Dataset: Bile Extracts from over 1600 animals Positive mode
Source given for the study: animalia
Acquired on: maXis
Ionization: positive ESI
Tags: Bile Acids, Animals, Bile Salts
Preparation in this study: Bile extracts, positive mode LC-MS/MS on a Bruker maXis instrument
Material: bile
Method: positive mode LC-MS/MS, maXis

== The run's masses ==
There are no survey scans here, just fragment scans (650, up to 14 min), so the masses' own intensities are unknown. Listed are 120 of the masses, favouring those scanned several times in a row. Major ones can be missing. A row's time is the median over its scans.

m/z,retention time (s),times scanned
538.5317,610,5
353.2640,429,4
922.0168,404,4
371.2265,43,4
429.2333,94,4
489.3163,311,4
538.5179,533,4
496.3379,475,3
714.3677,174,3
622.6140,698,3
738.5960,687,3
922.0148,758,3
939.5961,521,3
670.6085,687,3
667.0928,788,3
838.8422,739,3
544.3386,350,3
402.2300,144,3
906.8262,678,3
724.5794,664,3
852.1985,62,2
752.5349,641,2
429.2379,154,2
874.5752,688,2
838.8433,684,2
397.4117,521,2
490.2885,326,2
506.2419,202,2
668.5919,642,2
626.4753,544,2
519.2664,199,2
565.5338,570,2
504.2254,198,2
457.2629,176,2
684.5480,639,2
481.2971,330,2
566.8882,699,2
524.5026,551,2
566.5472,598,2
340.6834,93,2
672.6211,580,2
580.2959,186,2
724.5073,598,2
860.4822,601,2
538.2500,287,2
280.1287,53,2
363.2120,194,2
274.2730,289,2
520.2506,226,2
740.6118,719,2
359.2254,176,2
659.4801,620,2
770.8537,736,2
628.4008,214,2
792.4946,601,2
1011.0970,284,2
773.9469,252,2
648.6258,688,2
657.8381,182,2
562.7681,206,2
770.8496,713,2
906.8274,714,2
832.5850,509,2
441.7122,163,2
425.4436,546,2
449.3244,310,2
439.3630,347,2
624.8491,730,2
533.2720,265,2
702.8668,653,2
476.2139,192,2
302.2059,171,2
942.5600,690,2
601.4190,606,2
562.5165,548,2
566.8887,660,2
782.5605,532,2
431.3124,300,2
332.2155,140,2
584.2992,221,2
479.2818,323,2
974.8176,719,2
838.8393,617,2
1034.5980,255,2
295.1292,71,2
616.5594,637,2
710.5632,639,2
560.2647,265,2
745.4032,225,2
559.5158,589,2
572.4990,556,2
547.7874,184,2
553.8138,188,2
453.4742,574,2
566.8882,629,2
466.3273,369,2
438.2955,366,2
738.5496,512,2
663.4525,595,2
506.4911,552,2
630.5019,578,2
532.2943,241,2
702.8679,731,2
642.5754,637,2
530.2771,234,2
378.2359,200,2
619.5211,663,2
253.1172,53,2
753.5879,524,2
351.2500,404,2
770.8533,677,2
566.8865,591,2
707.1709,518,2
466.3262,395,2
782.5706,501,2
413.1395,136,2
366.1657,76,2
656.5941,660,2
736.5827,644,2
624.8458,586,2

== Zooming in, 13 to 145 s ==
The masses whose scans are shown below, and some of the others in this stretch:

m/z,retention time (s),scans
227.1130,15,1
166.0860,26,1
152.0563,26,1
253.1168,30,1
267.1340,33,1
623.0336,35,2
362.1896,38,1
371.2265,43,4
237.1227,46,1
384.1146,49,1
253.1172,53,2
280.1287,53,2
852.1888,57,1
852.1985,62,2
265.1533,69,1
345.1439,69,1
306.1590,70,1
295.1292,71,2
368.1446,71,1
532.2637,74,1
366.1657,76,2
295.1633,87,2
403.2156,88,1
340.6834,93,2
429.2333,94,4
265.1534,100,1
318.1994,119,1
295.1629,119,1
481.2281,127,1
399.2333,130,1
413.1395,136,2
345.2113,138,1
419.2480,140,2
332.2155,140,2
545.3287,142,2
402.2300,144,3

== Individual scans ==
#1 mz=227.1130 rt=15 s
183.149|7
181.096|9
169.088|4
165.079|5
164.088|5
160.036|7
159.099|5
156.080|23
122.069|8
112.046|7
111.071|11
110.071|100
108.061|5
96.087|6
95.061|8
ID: C9H15N4O3+; most likely C9H14N4O3 as [M+H]+. No structure assigned. Class: Carboxylic acids and derivatives.
Peak assignments: 95.061 C5H7N2+ | 110.071 C5H8N3+

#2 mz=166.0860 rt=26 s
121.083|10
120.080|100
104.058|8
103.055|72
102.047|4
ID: Best structure, with high confidence: Phenylalanine, NC(Cc1ccccc1)C(=O)O (C9H11NO2, [M+H]+).
Peak assignments: 103.055 C8H7+ loss of CH5NO2 | 120.080 C8H10N+ phenylalanine immonium
Candidates for C9H11NO2 [M+H]+, with the chance of each: Phenylalanine, NC(Cc1ccccc1)C(=O)O (92%) | other (8%)

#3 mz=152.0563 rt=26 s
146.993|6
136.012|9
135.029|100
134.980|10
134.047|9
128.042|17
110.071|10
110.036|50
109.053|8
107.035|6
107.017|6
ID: Level 2: guanine | C5H5N5O | [M+H]+ | Nc1nc(=O)c2[nH]cnc2[nH]1.
Peak assignments: 110.036 C4H4N3O+ loss of CH2N2 | 134.047 C5H4N5+ loss of H2O | 135.029 C5H3N4O+ loss of NH3

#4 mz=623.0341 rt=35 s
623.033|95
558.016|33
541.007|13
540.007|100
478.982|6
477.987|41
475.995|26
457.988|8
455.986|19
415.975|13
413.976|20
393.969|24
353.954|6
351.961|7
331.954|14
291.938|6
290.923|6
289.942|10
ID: Formula candidates: C22H23O17S2+, score 0.09.

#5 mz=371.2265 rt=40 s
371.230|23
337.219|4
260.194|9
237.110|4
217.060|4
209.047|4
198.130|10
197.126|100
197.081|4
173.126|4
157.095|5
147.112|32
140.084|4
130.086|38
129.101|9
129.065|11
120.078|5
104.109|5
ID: C17H31N4O5+; most likely C17H30N4O5 as [M+H]+. No structure assigned. A better scan would help confirm this.
Peak assignments: 129.065 C5H9N2O2+ | 129.101 C6H13N2O+ | 130.086 C6H12NO2+ | 147.112 C6H15N2O2+ | 157.095 C7H13N2O2+ | 260.194 C12H26N3O3+ | 371.230 C17H31N4O5+ precursor
Candidates for C17H30N4O5 [M+H]+, with the chance of each: Pyroglutamylisoleucyllysine, CCC(C)C(NC(=O)C1CCC(=O)N1)C(=O)NC(CCCCN)C(=O)O (20%) | PyroGlu-Leu-Lys, CC(C)CC(NC(=O)C1CCC(=O)N1)C(=O)NC(CCCCN)C(=O)O (15%) | other (65%)

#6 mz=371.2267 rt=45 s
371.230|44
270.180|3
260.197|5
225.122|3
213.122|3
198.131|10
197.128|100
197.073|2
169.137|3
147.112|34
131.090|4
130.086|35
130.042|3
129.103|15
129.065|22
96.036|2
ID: C17H31N4O5+; most likely C17H30N4O5 as [M+H]+. No structure assigned.
Peak assignments: 129.065 C5H9N2O2+ | 129.103 C6H13N2O+ | 130.086 C6H12NO2+ | 147.112 C6H15N2O2+ | 197.128 C10H17N2O2+ | 260.197 C12H26N3O3+ | 371.230 C17H31N4O5+ precursor
Candidates for C17H30N4O5 [M+H]+, with the chance of each: Pyroglutamylisoleucyllysine, CCC(C)C(NC(=O)C1CCC(=O)N1)C(=O)NC(CCCCN)C(=O)O (11%) | PyroGlu-Leu-Lys, CC(C)CC(NC(=O)C1CCC(=O)N1)C(=O)NC(CCCCN)C(=O)O (11%) | other (78%)

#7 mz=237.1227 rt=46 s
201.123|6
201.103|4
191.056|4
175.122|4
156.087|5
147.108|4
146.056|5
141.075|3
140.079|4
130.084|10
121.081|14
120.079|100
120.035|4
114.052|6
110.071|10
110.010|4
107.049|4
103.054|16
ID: C12H17N2O3+; most likely C12H16N2O3 as [M+H]+. No structure assigned. Class: Carboxylic acids and derivatives.
Peak assignments: 103.054 C8H7+ | 120.079 C8H10N+ | 130.084 C6H12NO2+ | 175.122 C11H15N2+ loss of CH2O3

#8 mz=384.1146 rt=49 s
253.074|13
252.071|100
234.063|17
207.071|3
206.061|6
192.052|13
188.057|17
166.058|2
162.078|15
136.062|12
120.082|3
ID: [M+H]+ of S-N6-succinyladenosine (C14H17N5O8); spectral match. O=C(O)CC(Nc1ncnc2c1ncn2C1OC(CO)C(O)C1O)C(=O)O. (Purine nucleosides).
Peak assignments: 136.062 C5H6N5+ protonated adenine | 188.057 C8H6N5O+

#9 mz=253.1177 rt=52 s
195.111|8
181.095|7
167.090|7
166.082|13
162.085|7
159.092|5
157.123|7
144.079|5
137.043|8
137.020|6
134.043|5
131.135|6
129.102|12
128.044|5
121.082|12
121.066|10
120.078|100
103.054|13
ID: C12H17N2O4+; most likely C12H16N2O4 as [M+H]+. No structure assigned. Class: Carboxylic acids and derivatives.
Peak assignments: 103.054 C8H7+ | 121.066 C8H9O+ | 129.102 C6H13N2O+ | 134.043 C4H8NO4+ | 144.079 C10H10N+ | 157.123 C9H17O2+ loss of C3N2O2 | 159.092 C10H11N2+ loss of C2H6O4 | 195.111 C10H15N2O2+ loss of C2H2O2

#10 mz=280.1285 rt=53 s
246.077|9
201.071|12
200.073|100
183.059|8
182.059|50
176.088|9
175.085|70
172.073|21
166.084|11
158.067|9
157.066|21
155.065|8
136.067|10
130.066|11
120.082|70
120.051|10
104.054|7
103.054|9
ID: Likely asparaginyl-phenylalanine, NC(=O)CC(N)C(=O)NC(Cc1ccccc1)C(=O)O or a close isomer (C13H17N3O4, [M+H]+). Class: Carboxylic acids and derivatives.
Peak assignments: 103.054 C8H7+ | 120.082 C8H10N+ | 130.066 C9H8N+ | 157.066 C11H9O+ | 166.084 C9H12NO2+ | 175.085 C10H11N2O+ | 182.059 C12H8NO+

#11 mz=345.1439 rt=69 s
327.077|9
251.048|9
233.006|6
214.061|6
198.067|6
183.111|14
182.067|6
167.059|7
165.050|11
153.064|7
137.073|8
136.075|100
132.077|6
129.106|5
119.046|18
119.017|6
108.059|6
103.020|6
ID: Likely Tyr-Tyr, NC(Cc1ccc(O)cc1)C(=O)NC(Cc1ccc(O)cc1)C(=O)O or a close isomer (C18H20N2O5, [M+H]+). Class: Carboxylic acids and derivatives.
Peak assignments: 119.046 C3H7N2O3+ | 136.075 C8H10NO+ | 165.050 C4H9N2O5+ | 167.059 C11H7N2+ | 183.111 C9H15N2O2+
Candidates for C18H20N2O5 [M+H]+, with the chance of each: Tyr-Tyr, NC(Cc1ccc(O)cc1)C(=O)NC(Cc1ccc(O)cc1)C(=O)O (31%) | other (69%)

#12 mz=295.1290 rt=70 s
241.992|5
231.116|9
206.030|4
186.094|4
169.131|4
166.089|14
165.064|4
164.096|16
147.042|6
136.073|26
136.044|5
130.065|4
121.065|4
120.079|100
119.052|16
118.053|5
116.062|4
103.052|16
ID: C14H19N2O5+; most likely C14H18N2O5 as [M+H]+. No structure assigned.
Peak assignments: 120.079 C8H10N+ | 121.065 C8H9O+ | 147.042 C4H7N2O4+
Candidates for C14H18N2O5 [M+H]+, with the chance of each: Glutamylphenylalanine, NC(CCC(=O)NC(Cc1ccccc1)C(=O)O)C(=O)O (38%) | other (62%)

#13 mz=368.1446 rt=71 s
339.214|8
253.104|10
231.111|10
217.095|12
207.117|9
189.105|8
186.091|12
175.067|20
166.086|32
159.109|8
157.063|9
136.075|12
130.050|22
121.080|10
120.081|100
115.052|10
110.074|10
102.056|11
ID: Low-mass fragments fit 120.081 C8H10N+, 102.056 C4H8NO2+. Possible markers: 120.081 (phenylalanine immonium).

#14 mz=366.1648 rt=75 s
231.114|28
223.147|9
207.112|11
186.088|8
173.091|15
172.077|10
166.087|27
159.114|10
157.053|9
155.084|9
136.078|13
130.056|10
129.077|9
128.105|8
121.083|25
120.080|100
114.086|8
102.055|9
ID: C17H24N3O6+; most likely C17H23N3O6 as [M+H]+. No structure assigned.
Peak assignments: 102.055 C4H8NO2+ | 120.080 C8H10N+ | 155.084 C12H11+ | 159.114 C7H15N2O2+ | 166.087 C9H12NO2+ | 172.077 C11H10NO+ | 173.091 C7H13N2O3+ | 207.112 C11H15N2O2+ | 231.114 C13H15N2O2+
Candidates for C17H23N3O6 [M+H]+, with the chance of each: Glu-Ala-Phe, CC(NC(=O)C(N)CCC(=O)O)C(=O)NC(Cc1ccccc1)C(=O)O (23%) | Glu-Phe-Ala, CC(NC(=O)C(Cc1ccccc1)NC(=O)C(N)CCC(=O)O)C(=O)O (13%) | Ala-Glu-Phe, CC(N)C(=O)NC(CCC(=O)O)C(=O)NC(Cc1ccccc1)C(=O)O (8%) | Phe-Glu-Ala, CC(NC(=O)C(CCC(=O)O)NC(=O)C(N)Cc1ccccc1)C(=O)O (6%) | other (50%)

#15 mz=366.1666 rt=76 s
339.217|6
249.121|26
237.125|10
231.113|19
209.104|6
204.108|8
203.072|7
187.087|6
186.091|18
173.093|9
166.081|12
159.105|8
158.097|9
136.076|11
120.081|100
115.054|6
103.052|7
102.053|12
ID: C17H24N3O6+; most likely C17H23N3O6 as [M+H]+. No structure assigned. A better scan would help confirm this.
Peak assignments: 102.053 C4H8NO2+ | 103.052 C8H7+ | 115.054 C9H7+ | 120.081 C8H10N+ | 136.076 C8H10NO+ | 158.097 C11H12N+ | 166.081 C4H12N3O4+ | 173.093 C7H13N2O3+ | 186.091 C12H12NO+ | 187.087 C11H11N2O+ | 231.113 C13H15N2O2+ | 249.121 C13H17N2O3+
Candidates for C17H23N3O6 [M+H]+, with the chance of each: Glu-Ala-Phe, CC(NC(=O)C(N)CCC(=O)O)C(=O)NC(Cc1ccccc1)C(=O)O (17%) | Glu-Phe-Ala, CC(NC(=O)C(Cc1ccccc1)NC(=O)C(N)CCC(=O)O)C(=O)O (10%) | Ala-Glu-Phe, CC(N)C(=O)NC(CCC(=O)O)C(=O)NC(Cc1ccccc1)C(=O)O (5%) | Phe-Glu-Ala, CC(NC(=O)C(CCC(=O)O)NC(=O)C(N)Cc1ccccc1)C(=O)O (5%) | other (63%)

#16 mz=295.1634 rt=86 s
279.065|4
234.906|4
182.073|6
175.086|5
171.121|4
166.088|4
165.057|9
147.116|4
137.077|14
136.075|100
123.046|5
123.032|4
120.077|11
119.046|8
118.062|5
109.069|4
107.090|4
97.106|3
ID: C15H23N2O4+; most likely C15H22N2O4 as [M+H]+. No structure assigned.
Peak assignments: 119.046 C3H7N2O3+ | 136.075 C8H10NO+ | 147.116 C11H15+ | 166.088 C9H12NO2+ | 175.086 C10H11N2O+

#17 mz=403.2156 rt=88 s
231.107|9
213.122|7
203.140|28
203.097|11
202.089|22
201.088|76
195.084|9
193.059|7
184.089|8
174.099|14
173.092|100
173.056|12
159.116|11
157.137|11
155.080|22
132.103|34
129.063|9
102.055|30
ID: C17H31N4O7+; most likely C17H30N4O7 as [M+H]+. No structure assigned. Class: Polypeptides.
Peak assignments: 102.055 C4H8NO2+ | 132.103 C6H14NO2+ | 155.080 C7H11N2O2+ | 159.116 C12H15+ | 173.056 C6H9N2O4+ | 173.092 C7H13N2O3+ | 193.059 C9H9N2O3+ | 201.088 C8H13N2O4+ | 213.122 C10H17N2O3+ | 231.107 C8H15N4O4+

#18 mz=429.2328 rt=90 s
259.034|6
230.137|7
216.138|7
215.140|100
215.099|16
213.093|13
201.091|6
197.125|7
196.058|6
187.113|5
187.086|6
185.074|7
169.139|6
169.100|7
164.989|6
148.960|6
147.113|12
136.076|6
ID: C19H33N4O7+; most likely C19H32N4O7 as [M+H]+. No structure assigned. Class: Polypeptides. A better scan would help confirm this.
Peak assignments: 136.076 C8H10NO+ | 147.113 C6H15N2O2+ | 169.100 C13H13+ | 187.086 C11H11N2O+ | 187.113 C13H15O+ | 197.125 C5H17N4O4+ | 201.091 C13H13O2+ | 213.093 C14H13O2+ | 215.099 C4H15N4O6+ | 215.140 C10H19N2O3+ | 216.138 C14H18NO+ | 230.137 C11H20NO4+
Candidates for C19H32N4O7 [M+H]+, with the chance of each: CC(C)C(N)C(=O)NC(CC(=O)O)C(=O)N1CCCC1C(=O)NC(C(=O)O)C(C)C (in silico) (15%) | other (85%)

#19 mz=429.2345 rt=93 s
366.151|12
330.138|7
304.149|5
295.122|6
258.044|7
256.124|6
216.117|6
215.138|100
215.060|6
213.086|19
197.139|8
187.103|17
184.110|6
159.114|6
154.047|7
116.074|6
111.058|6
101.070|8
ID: C19H33N4O7+; most likely C19H32N4O7 as [M+H]+. No structure assigned. A better scan would help confirm this.
Peak assignments: 101.070 C4H9N2O+ | 159.114 C7H15N2O2+ | 184.110 C13H14N+ | 197.139 C9H17N4O+ | 213.086 C9H13N2O4+ | 215.138 C10H19N2O3+ | 295.122 C9H19N4O7+ | 304.149 C12H22N3O6+
Candidates for C19H32N4O7 [M+H]+, with the chance of each: CC(C)C(N)C(=O)NC(CC(=O)O)C(=O)N1CCCC1C(=O)NC(C(=O)O)C(C)C (in silico) (11%) | other (89%)

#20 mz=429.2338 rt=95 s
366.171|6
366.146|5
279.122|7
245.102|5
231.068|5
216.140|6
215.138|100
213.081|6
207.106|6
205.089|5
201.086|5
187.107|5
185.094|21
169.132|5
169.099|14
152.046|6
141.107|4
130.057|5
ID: C19H33N4O7+; most likely C19H32N4O7 as [M+H]+. No structure assigned. A better scan would help confirm this.
Peak assignments: 152.046 C6H6N3O2+ | 169.132 C9H17N2O+ | 185.094 C8H13N2O3+ | 187.107 C8H15N2O3+ | 201.086 C8H13N2O4+ | 207.106 C6H15N4O4+ | 213.081 C4H13N4O6+ | 215.138 C10H19N2O3+ | 245.102 C11H17O6+ | 279.122 C15H19O5+
Candidates for C19H32N4O7 [M+H]+, with the chance of each: CC(C)C(N)C(=O)NC(CC(=O)O)C(=O)N1CCCC1C(=O)NC(C(=O)O)C(C)C (in silico) (11%) | other (89%)

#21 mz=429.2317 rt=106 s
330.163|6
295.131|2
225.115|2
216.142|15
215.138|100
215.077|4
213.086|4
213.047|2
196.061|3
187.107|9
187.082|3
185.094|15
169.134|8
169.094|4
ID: C19H33N4O7+; most likely C19H32N4O7 as [M+H]+. No structure assigned. Class: Polypeptides.
Peak assignments: 169.134 C9H17N2O+ | 187.107 C8H15N2O3+ | 215.077 C7H11N4O4+ | 215.138 C10H19N2O3+ | 330.163 C14H24N3O6+ loss of C5H9NO
Candidates for C19H32N4O7 [M+H]+, with the chance of each: CC(C)C(N)C(=O)NC(CC(=O)O)C(=O)N1CCCC1C(=O)NC(C(=O)O)C(C)C (in silico) (16%) | other (84%)

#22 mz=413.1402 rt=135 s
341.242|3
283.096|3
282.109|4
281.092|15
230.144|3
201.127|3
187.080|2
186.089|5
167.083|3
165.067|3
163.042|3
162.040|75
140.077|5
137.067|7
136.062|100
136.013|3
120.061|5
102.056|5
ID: Formula C15H20N6O8, ion [M+H]+. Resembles N6-Threonylcarbamoyladenosine (CC(O)C(NC(=O)Nc1ncnc2c1ncn2C1OC(CO)C(O)C1O)C(=O)O) but not peak for peak; possibly an isomer.
Peak assignments: 102.056 C4H8NO2+ | 136.062 C5H6N5+

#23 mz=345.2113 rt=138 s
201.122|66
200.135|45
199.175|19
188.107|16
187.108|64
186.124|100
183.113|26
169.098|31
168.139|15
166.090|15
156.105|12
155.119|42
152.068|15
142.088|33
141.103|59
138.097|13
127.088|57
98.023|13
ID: C15H29N4O5+; most likely C15H28N4O5 as [M+H]+. No structure assigned.
Peak assignments: 98.023 C4H4NO2+ | 141.103 C7H13N2O+ | 155.119 C8H15N2O+ | 168.139 C10H18NO+ | 169.098 C8H13N2O2+ | 183.113 C9H15N2O2+ | 186.124 C8H16N3O2+ | 187.108 C8H15N2O3+ | 188.107 C12H14NO+ | 201.122 C9H17N2O3+

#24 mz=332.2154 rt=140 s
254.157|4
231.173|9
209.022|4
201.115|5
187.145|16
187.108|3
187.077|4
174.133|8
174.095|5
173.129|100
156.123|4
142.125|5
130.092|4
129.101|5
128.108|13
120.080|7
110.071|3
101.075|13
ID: C15H30N3O5+; most likely C15H29N3O5 as [M+H]+. No structure assigned.
Peak assignments: 120.080 C8H10N+ | 128.108 C7H14NO+ | 129.101 C6H13N2O+ | 173.129 C8H17N2O2+ | 187.145 C9H19N2O2+
Candidates for C15H29N3O5 [M+H]+, with the chance of each: Thr-Val-Ile, CCC(C)C(NC(=O)C(NC(=O)C(N)C(C)O)C(C)C)C(=O)O (19%) | Thr-Val-Leu, CC(C)CC(NC(=O)C(NC(=O)C(N)C(C)O)C(C)C)C(=O)O (17%) | other (64%)

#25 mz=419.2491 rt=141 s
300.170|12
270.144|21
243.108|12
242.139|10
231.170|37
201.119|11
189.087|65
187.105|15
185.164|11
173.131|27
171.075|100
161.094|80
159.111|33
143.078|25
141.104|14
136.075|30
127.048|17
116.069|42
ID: C18H35N4O7+; most likely C18H34N4O7 as [M+H]+. No structure assigned. A better scan would help confirm this.
Peak assignments: 136.075 C8H10NO+ | 159.111 C7H15N2O2+ | 171.075 C7H11N2O3+ | 173.131 C13H17+ | 185.164 C10H21N2O+ | 189.087 C7H13N2O4+ | 231.170 C11H23N2O3+ | 242.139 C12H20NO4+ | 243.108 C9H15N4O4+ | 270.144 C12H20N3O4+ | 300.170 C17H22N3O2+
Candidates for C18H34N4O7 [M+H]+, with the chance of each: CC(C)CC(NC(=O)C(NC(=O)C(NC(=O)C(N)CO)C(C)O)C(C)C)C(=O)O (16%) | CCC(C)C(NC(=O)C(NC(=O)C(NC(=O)C(N)CO)C(C)O)C(C)C)C(=O)O (in silico) (3%) | other (81%)

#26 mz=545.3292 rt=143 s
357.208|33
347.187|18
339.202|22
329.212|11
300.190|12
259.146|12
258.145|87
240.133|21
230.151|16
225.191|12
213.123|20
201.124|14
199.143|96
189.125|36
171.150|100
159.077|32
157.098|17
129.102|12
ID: C24H45N6O8+; most likely C24H44N6O8 as [M+H]+. No structure assigned. Class: Carboxylic acids and derivatives.
Peak assignments: 129.102 C6H13N2O+ | 157.098 C7H13N2O2+ | 159.077 C6H11N2O3+ | 171.150 C9H19N2O+ | 199.143 C10H19N2O2+ | 201.124 C9H17N2O3+ | 213.123 C10H17N2O3+ | 240.133 C11H18N3O3+ | 258.145 C11H20N3O4+ | 347.187 C9H27N6O8+

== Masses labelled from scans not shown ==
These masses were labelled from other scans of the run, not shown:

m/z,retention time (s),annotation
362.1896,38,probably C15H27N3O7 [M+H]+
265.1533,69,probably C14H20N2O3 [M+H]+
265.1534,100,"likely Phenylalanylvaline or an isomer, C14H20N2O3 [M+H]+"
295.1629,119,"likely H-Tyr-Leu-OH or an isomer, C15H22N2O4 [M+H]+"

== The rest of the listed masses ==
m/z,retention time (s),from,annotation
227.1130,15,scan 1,probably C9H14N4O3 [M+H]+
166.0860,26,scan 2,"Phenylalanine, C9H11NO2 [M+H]+"
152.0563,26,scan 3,"putatively guanine, C5H5N5O [M+H]+"
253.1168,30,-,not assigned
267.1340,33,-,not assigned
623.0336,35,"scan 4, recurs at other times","not assigned (perhaps background, or a peak's tail)"
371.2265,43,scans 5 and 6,probably C17H30N4O5 [M+H]+
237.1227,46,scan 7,probably C12H16N2O3 [M+H]+
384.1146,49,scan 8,"putatively S-N6-succinyladenosine, C14H17N5O8 [M+H]+"
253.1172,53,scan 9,probably C12H16N2O4 [M+H]+
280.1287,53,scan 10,"likely asparaginyl-phenylalanine or an isomer, C13H17N3O4 [M+H]+"
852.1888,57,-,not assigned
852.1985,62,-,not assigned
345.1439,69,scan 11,"likely Tyr-Tyr or an isomer, C18H20N2O5 [M+H]+"
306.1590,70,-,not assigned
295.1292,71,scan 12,probably C14H18N2O5 [M+H]+
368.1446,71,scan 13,not assigned
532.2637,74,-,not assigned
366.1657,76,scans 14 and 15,probably C17H23N3O6 [M+H]+
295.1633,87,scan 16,probably C15H22N2O4 [M+H]+
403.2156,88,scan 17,probably C17H30N4O7 [M+H]+
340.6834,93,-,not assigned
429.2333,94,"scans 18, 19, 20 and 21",probably C19H32N4O7 [M+H]+
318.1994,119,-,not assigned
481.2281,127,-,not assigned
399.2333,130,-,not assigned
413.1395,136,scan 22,"tentatively N6-Threonylcarbamoyladenosine or an isomer, C15H20N6O8 [M+H]+"
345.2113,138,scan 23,probably C15H28N4O5 [M+H]+
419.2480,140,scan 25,probably C18H34N4O7 [M+H]+
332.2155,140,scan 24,probably C15H29N3O5 [M+H]+
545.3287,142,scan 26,probably C24H44N6O8 [M+H]+
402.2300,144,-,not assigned